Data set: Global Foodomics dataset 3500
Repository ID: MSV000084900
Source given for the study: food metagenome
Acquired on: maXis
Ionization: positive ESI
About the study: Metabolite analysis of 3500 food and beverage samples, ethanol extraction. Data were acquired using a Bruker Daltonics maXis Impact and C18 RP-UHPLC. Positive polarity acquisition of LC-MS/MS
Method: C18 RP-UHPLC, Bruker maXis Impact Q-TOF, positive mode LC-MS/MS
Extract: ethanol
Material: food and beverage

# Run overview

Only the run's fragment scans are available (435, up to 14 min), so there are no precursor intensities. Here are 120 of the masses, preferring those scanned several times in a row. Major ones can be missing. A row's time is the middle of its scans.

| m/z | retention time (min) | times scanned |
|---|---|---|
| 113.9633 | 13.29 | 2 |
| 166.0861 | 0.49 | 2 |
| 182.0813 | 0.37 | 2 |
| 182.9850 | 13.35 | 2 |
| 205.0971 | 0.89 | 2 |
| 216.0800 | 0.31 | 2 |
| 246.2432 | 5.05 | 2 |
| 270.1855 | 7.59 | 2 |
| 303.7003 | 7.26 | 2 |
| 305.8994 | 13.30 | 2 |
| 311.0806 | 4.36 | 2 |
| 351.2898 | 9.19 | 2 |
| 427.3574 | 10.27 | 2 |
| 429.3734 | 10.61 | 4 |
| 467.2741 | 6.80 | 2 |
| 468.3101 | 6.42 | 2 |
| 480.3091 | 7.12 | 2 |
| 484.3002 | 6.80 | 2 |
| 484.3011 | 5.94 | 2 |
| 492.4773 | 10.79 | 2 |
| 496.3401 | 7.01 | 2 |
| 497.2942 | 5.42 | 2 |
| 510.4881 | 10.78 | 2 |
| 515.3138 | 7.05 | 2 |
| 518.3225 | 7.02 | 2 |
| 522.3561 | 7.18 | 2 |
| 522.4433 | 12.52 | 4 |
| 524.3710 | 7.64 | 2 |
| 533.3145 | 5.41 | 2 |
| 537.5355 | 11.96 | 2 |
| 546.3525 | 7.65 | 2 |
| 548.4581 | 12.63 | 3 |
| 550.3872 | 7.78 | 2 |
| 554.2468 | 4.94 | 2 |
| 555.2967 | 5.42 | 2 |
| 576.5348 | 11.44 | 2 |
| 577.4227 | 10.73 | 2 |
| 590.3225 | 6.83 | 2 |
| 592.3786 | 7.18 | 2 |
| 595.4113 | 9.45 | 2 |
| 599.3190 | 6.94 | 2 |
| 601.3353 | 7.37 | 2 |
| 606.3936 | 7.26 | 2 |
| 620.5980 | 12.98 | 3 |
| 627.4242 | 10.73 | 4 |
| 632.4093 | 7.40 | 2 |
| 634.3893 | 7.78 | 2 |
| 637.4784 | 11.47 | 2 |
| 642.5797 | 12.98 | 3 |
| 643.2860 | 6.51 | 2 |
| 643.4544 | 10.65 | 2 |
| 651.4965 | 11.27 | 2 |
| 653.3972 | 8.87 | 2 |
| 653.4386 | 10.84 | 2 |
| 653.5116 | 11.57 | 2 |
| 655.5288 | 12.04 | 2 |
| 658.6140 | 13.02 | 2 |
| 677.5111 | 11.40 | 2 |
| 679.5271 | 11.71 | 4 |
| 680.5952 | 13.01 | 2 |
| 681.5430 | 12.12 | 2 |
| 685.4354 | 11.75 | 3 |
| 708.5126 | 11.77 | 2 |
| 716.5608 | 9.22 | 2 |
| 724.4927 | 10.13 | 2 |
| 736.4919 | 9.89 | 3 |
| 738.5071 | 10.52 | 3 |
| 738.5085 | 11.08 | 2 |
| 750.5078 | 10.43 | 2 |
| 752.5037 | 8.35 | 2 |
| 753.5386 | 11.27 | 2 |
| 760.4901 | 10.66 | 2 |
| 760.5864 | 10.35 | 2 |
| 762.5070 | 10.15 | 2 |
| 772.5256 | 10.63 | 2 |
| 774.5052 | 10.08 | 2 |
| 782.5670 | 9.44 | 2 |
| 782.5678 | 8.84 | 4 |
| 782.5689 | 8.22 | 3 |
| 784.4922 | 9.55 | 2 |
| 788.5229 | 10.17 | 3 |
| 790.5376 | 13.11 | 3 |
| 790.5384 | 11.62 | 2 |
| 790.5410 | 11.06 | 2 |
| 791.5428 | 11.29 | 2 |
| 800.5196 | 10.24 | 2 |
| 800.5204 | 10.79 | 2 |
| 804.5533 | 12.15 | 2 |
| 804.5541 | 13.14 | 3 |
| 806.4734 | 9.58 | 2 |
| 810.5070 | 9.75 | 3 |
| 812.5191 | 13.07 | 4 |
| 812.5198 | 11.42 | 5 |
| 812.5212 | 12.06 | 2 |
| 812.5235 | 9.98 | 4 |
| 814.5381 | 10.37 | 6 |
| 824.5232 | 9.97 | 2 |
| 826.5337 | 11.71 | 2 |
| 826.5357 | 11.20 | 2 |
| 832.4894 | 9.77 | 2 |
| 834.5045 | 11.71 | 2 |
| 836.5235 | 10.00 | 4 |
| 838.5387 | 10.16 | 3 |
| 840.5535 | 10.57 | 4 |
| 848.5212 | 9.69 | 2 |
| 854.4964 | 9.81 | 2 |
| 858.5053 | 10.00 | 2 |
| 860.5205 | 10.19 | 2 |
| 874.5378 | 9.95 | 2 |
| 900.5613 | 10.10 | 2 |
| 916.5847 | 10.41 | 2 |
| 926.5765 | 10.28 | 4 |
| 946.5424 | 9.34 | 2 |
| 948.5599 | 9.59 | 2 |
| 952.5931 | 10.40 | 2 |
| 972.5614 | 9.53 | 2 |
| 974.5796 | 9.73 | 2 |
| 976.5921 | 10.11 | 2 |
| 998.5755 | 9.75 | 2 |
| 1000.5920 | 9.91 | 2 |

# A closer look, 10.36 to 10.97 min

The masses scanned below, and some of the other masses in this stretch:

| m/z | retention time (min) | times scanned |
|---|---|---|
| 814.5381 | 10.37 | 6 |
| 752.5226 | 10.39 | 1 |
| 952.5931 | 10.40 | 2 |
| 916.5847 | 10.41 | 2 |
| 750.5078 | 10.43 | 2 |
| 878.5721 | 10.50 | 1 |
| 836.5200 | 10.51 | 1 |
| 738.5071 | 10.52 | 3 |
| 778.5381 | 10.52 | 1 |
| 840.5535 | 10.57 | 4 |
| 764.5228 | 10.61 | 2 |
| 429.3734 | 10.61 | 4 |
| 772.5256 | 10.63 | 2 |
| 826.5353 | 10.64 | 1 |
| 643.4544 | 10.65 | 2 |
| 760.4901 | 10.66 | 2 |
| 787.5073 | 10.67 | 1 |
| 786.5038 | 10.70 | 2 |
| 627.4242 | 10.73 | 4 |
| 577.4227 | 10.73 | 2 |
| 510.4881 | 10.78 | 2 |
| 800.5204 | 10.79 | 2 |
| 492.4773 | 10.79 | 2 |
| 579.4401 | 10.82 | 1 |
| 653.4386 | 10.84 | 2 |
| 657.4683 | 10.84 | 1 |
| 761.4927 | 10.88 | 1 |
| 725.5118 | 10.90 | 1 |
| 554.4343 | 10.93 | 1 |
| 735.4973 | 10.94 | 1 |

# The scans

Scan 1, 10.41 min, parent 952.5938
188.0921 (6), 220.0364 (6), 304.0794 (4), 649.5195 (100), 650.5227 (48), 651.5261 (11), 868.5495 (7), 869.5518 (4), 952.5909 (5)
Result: Tentative composition C51H87NO13P+. Confidence 0.81. Likely class: Glycerophospholipids.
Assigned peaks: 952.5909 = C51H87NO13P+ (precursor) | 869.5518 = C47H82O12P+ (C4H5NO lost) | 868.5495 = C50H79NO9P+ | 649.5195 = C43H69O4+ | 304.0794 = C8H19NO9P+ | 220.0364 = C7H11NO5P+ | 188.0921 = C8H14NO4+

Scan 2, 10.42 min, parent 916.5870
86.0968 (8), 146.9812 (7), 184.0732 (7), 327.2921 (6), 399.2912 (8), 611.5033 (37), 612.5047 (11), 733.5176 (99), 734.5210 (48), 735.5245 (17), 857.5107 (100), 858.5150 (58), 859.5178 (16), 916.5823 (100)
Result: C53H84NNaO8P+; most likely C53H84NO8P as [M+Na]+. No structure assigned. Confidence 0.86.
Assigned peaks: 916.5823 = C53H84NNaO8P+ (precursor) | 858.5150 = C50H76NaO8P+• | 857.5107 = C50H75NaO8P+ (C3H9N lost) | 611.5033 = C40H67O4+ | 146.9812 = C2H5NaO4P+ | 86.0968 = C5H12N+

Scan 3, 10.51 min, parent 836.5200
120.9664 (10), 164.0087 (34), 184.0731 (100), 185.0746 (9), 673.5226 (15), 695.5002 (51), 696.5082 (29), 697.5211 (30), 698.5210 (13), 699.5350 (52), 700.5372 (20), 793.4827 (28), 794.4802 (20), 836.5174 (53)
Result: Tentative composition C47H76NNaO8P+. Confidence 0.86. Likely class: Glycerophospholipids.
Assigned peaks: 836.5174 = C47H76NNaO8P+ (precursor) | 699.5350 = C43H74NO4P+• | 164.0087 = C2H8NNaO4P+

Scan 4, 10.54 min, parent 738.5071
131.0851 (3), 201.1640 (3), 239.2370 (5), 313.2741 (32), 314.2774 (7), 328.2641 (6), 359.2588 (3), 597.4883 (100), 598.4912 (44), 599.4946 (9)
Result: [M+H]+ of PE 36:5, C41H72NO8P (rule-based lipid annotation).
Assigned peaks: 597.4883 = C39H65O4+ | 328.2641 = C22H34NO+ | 313.2741 = C19H37O3+ | 239.2370 = C16H31O+

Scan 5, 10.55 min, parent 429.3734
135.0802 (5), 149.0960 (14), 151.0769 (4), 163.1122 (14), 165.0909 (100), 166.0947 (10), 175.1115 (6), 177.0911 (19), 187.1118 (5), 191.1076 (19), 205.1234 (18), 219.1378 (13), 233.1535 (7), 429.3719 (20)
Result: C29H49O2+; most likely C29H48O2 as [M+H]+. No structure assigned. Confidence 0.72. Likely class: Prenol lipids.
Assigned peaks: 429.3719 = C29H49O2+ (precursor) | 233.1535 = C15H21O2+ | 219.1378 = C14H19O2+ | 187.1118 = C13H15O+ | 177.0911 = C11H13O2+ | 175.1115 = C12H15O+ | 165.0909 = C10H13O2+ | 163.1122 = C11H15O+ | 149.0960 = C10H13O+ | 135.0802 = C9H11O+

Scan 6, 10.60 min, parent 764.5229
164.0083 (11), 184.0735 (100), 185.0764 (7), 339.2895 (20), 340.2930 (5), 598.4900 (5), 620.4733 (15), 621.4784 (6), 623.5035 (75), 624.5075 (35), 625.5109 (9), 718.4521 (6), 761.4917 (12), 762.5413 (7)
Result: Ion formula C43H75NO8P+; adduct and structure open. Confidence 0.99. Likely class: Glycerophospholipids.
Assigned peaks: 623.5035 = C41H67O4+ | 339.2895 = C21H39O3+

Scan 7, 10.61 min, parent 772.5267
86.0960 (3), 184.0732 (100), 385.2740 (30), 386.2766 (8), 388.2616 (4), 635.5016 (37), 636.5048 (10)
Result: Ion formula C45H75NO7P+; adduct and structure open. Confidence 0.97. Likely class: Glycerophospholipids.
Assigned peaks: 385.2740 = C25H37O3+

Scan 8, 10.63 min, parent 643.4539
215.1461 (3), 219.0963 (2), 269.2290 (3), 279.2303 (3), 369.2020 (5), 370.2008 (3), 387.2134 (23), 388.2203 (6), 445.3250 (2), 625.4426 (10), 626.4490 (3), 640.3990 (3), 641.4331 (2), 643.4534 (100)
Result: Tentative composition C37H64NaO7+. Confidence 0.66.
Assigned peaks: 643.4534 = C37H64NaO7+ (precursor) | 626.4490 = C37H63NaO6+• | 625.4426 = C37H62NaO6+ (H2O lost) | 388.2203 = C21H33NaO5+• | 387.2134 = C21H32NaO5+ | 369.2020 = C21H30NaO4+

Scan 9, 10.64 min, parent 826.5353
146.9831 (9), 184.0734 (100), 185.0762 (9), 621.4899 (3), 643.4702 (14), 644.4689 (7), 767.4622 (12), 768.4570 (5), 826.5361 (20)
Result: Tentative composition C46H78NNaO8P+. This ion alone may not settle the call. Confidence 0.82.
Assigned peaks: 826.5361 = C46H78NNaO8P+ (precursor) | 768.4570 = C42H68NNaO8P+ (C4H10 lost) | 767.4622 = C43H69NaO8P+ (C3H9N lost) | 146.9831 = C4H4O4P+

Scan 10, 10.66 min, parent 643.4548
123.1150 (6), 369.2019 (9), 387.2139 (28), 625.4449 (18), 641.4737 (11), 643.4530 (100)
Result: Tentative composition C37H64NaO7+. Confidence 0.72.
Assigned peaks: 643.4530 = C37H64NaO7+ (precursor) | 625.4449 = C37H62NaO6+ (H2O lost) | 387.2139 = C21H32NaO5+ | 369.2019 = C21H30NaO4+

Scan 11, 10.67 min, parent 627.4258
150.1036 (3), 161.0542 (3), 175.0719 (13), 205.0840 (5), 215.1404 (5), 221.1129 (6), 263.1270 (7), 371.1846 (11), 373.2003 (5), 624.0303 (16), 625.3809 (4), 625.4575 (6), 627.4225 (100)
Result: Tentative composition C36H60NaO7+. A better scan would help confirm this.

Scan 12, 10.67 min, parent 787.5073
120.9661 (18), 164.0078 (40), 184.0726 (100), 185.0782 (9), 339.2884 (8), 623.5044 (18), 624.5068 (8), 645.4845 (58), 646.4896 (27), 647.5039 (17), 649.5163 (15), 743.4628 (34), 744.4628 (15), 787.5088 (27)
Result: Ion formula C43H74NNaO8P+; adduct and structure open. Confidence 0.91. Likely class: Glycerophospholipids. What was isolated is the M+1 isotope of that ion.

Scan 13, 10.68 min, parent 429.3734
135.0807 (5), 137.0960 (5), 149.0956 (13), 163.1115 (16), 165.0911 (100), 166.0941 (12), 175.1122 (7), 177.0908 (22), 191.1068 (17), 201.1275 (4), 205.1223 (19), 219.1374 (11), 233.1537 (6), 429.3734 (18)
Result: C29H49O2+; most likely C29H48O2 as [M+H]+. No structure assigned. Confidence 0.73. Likely class: Prenol lipids.
Assigned peaks: 429.3734 = C29H49O2+ (precursor) | 233.1537 = C15H21O2+ | 219.1374 = C14H19O2+ | 205.1223 = C13H17O2+ | 201.1275 = C14H17O+ | 191.1068 = C12H15O2+ | 177.0908 = C11H13O2+ | 175.1122 = C12H15O+ | 165.0911 = C10H13O2+ | 163.1115 = C11H15O+ | 149.0956 = C10H13O+ | 137.0960 = C9H13O+ | 135.0807 = C9H11O+

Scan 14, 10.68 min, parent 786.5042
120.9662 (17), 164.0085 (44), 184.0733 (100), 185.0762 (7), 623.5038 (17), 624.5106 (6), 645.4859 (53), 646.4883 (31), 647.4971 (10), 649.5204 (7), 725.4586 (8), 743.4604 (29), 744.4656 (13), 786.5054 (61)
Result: Ion formula C43H74NNaO8P+; adduct and structure open. Confidence 0.98. Likely class: Glycerophospholipids.
Assigned peaks: 786.5054 = C43H74NNaO8P+ (precursor) | 743.4604 = C41H69NaO8P+ (C2H5N lost) | 623.5038 = C41H67O4+ | 164.0085 = C2H8NNaO4P+

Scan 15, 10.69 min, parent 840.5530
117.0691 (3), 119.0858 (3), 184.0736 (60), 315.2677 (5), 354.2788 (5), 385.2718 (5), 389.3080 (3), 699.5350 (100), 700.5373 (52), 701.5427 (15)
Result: Ion formula C49H79NO8P+; adduct and structure open. Confidence 0.99. Likely class: Glycerophospholipids.
Assigned peaks: 699.5350 = C47H71O4+ | 354.2788 = C24H36NO+ | 315.2677 = C22H35O+

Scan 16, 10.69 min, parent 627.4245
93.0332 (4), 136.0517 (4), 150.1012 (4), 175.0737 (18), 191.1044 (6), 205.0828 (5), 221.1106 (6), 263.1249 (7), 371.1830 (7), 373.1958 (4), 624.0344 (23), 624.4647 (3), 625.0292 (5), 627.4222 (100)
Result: Tentative composition C36H60NaO7+. A better scan would help confirm this.

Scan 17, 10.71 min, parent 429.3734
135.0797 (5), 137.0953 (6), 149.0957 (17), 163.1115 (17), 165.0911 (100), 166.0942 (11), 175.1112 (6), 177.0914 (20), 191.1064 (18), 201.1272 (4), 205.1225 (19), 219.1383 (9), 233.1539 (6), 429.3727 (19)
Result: Ion formula C29H49O2+; adduct and structure open. Confidence 0.96. Likely class: Prenol lipids.
Assigned peaks: 429.3727 = C29H49O2+ (precursor) | 233.1539 = C15H21O2+ | 219.1383 = C14H19O2+ | 205.1225 = C13H17O2+ | 201.1272 = C14H17O+ | 191.1064 = C12H15O2+ | 177.0914 = C11H13O2+ | 175.1112 = C12H15O+ | 165.0911 = C10H13O2+ | 163.1115 = C11H15O+ | 149.0957 = C10H13O+ | 137.0953 = C9H13O+ | 135.0797 = C9H11O+

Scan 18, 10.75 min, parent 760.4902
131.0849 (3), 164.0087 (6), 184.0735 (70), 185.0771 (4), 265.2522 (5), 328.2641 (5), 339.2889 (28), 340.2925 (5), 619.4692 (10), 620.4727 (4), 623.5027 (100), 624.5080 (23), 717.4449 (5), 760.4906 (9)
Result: The ion is best explained as C43H71NO8P+.
Assigned peaks: 760.4906 = C43H71NO8P+ (precursor) | 717.4449 = C41H66O8P+ (C2H5N lost) | 623.5027 = C41H67O4+ | 339.2889 = C21H39O3+ | 328.2641 = C22H34NO+ | 265.2522 = C18H33O+

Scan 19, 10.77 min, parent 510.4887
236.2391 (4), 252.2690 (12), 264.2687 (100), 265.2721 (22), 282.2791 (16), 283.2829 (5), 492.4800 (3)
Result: [M+H]+ of Cer 18:1;O2/14:0, C32H63NO3 (rule-based lipid annotation).
Assigned peaks: 282.2791 = C18H36NO+ | 264.2687 = C18H34N+ | 252.2690 = C17H34N+

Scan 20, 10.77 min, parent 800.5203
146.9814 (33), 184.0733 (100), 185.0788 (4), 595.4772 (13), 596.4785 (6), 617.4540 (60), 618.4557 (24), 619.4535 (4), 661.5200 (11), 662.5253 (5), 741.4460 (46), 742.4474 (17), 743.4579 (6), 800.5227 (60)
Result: Ion formula C44H76NNaO8P+; adduct and structure open. Confidence 0.98. Likely class: Glycerophospholipids.
Assigned peaks: 800.5227 = C44H76NNaO8P+ (precursor) | 743.4579 = C41H69NaO8P+ (C3H7N lost) | 741.4460 = C41H67NaO8P+ (C3H9N lost) | 661.5200 = C40H72NO4P+• | 146.9814 = C2H5NaO4P+

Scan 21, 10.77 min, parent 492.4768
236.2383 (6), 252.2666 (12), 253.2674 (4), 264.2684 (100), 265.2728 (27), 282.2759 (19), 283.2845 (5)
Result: Comes out with scan 19, and the two masses fit one molecule, C32H63NO3, as [M+H]+ there and [M+H-H2O]+ here. Level 3: Cer 18:1;O2/14:0 | C32H63NO3 | [M+H-H2O]+.
Assigned peaks: 264.2684 = C18H34N+

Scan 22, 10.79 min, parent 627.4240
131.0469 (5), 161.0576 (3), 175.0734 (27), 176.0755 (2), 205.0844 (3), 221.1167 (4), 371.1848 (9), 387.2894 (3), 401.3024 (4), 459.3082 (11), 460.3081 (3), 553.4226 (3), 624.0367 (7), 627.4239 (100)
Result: C36H60NaO7+; most likely C36H60O7 as [M+Na]+. No structure assigned. Confidence 0.71.
Assigned peaks: 627.4239 = C36H60NaO7+ (precursor) | 553.4226 = C34H58NaO4+ (C2H2O3 lost) | 401.3024 = C24H42NaO3+ | 387.2894 = C25H39O3+ | 221.1167 = C13H17O3+ | 175.0734 = C9H12NaO2+ | 161.0576 = C8H10NaO2+ | 131.0469 = C7H8NaO+

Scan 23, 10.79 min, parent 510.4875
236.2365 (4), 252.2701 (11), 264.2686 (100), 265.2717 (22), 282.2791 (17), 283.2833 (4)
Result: Level 3: Cer 18:1;O2/14:0 | C32H63NO3 | [M+H]+. Double-bond positions are not determined.
Assigned peaks: 282.2791 = C18H36NO+ | 264.2686 = C18H34N+ | 236.2365 = C16H30N+

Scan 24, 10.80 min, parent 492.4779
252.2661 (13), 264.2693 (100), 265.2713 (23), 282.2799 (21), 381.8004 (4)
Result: Appears at about the same time as scan 19, and the two masses fit one molecule, C32H63NO3, as [M+H]+ there and [M+H-H2O]+ here. [M+H-H2O]+ of Cer 18:1;O2/14:0, C32H63NO3 (rule-based lipid annotation). Double-bond positions are not determined.
Assigned peaks: 282.2799 = C18H36NO+ | 264.2693 = C18H34N+

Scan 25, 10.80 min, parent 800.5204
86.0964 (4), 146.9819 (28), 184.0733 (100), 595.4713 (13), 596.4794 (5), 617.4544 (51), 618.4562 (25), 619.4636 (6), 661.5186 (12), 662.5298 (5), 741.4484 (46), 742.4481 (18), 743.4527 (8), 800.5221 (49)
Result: Ion formula C44H76NNaO8P+; adduct and structure open. Confidence 0.98. Likely class: Glycerophospholipids.
Assigned peaks: 800.5221 = C44H76NNaO8P+ (precursor) | 741.4484 = C41H67NaO8P+ (C3H9N lost) | 146.9819 = C2H5NaO4P+ | 86.0964 = C5H12N+

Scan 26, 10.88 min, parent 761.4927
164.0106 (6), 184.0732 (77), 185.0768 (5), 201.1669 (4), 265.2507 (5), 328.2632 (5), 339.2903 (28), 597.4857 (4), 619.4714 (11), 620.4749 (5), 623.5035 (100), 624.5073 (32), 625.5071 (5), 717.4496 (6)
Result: Tentative composition C43H71NO8P+. What was isolated is the M+1 isotope of that ion. Confidence 0.70.

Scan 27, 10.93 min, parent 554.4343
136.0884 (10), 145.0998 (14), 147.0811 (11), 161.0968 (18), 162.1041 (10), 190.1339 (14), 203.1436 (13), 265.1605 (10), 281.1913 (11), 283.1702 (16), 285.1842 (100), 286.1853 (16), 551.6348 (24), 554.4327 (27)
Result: Not annotated.

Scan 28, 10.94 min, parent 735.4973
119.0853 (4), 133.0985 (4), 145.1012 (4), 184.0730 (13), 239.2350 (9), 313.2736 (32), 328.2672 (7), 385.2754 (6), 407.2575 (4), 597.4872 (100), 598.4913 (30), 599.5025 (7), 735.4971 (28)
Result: Tentative composition C40H73NaO8P+. A better scan would help confirm this. Confidence 0.65.
Assigned peaks: 735.4971 = C40H73NaO8P+ (precursor) | 313.2736 = C19H37O3+ | 145.1012 = C11H13+
Possible structures for C40H73O8P [M+Na]+ (probability): 28% CCC=CCC=CCC=CCCCCCCCC(=O)OC(COC(=O)CCCCCCCCCCCCCCCC)COP(=O)(O)OCC | 72% not listed

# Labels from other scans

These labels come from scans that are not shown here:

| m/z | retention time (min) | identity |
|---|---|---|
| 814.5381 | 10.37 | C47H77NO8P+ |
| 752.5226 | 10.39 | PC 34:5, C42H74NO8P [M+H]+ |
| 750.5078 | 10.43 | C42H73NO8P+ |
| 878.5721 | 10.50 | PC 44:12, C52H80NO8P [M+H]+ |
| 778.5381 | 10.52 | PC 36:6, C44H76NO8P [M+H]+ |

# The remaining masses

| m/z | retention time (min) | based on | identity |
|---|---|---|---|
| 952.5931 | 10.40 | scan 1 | tentatively C51H87NO13P+ |
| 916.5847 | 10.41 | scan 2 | probably C53H84NO8P [M+Na]+ |
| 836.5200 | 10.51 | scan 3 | tentatively C47H76NNaO8P+ |
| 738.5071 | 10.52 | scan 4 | PE 36:5, C41H72NO8P [M+H]+ |
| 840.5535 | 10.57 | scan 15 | C49H79NO8P+ |
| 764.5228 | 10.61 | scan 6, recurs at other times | C43H75NO8P+ (perhaps background, or a peak's tail) |
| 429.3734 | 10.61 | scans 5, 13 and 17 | probably C29H48O2 [M+H]+ |
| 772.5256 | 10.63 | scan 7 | C45H75NO7P+ |
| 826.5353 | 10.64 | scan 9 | tentatively C46H78NNaO8P+ |
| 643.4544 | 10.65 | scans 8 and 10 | tentatively C37H64NaO7+ |
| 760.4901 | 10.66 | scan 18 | C43H71NO8P+ |
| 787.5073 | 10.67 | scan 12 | perhaps an isotope peak of C43H74NNaO8P+ |
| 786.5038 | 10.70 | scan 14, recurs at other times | C43H74NNaO8P+ (perhaps background, or a peak's tail) |
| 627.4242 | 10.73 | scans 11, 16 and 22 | probably C36H60O7 [M+Na]+ |
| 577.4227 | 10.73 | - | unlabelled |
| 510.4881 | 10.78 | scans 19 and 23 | Cer 18:1;O2/14:0, C32H63NO3 [M+H]+ |
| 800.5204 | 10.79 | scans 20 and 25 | C44H76NNaO8P+ |
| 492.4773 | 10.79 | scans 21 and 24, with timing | probably [M+H-H2O]+ of the molecule that gives 510.4881 (Cer 18:1;O2/14:0) |
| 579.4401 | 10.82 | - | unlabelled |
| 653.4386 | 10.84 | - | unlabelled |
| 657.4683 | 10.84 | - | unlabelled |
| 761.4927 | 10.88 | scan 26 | perhaps an isotope peak of C43H71NO8P+ |
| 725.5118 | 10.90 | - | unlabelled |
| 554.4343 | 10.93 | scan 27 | unlabelled |
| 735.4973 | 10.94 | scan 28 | tentatively C40H73NaO8P+ |

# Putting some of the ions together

- At 10.78 min, 2 masses probably come from one molecule, Cer 18:1;O2/14:0 (C32H63NO3): 510.4881 [M+H]+ and 492.4773 [M+H-H2O]+.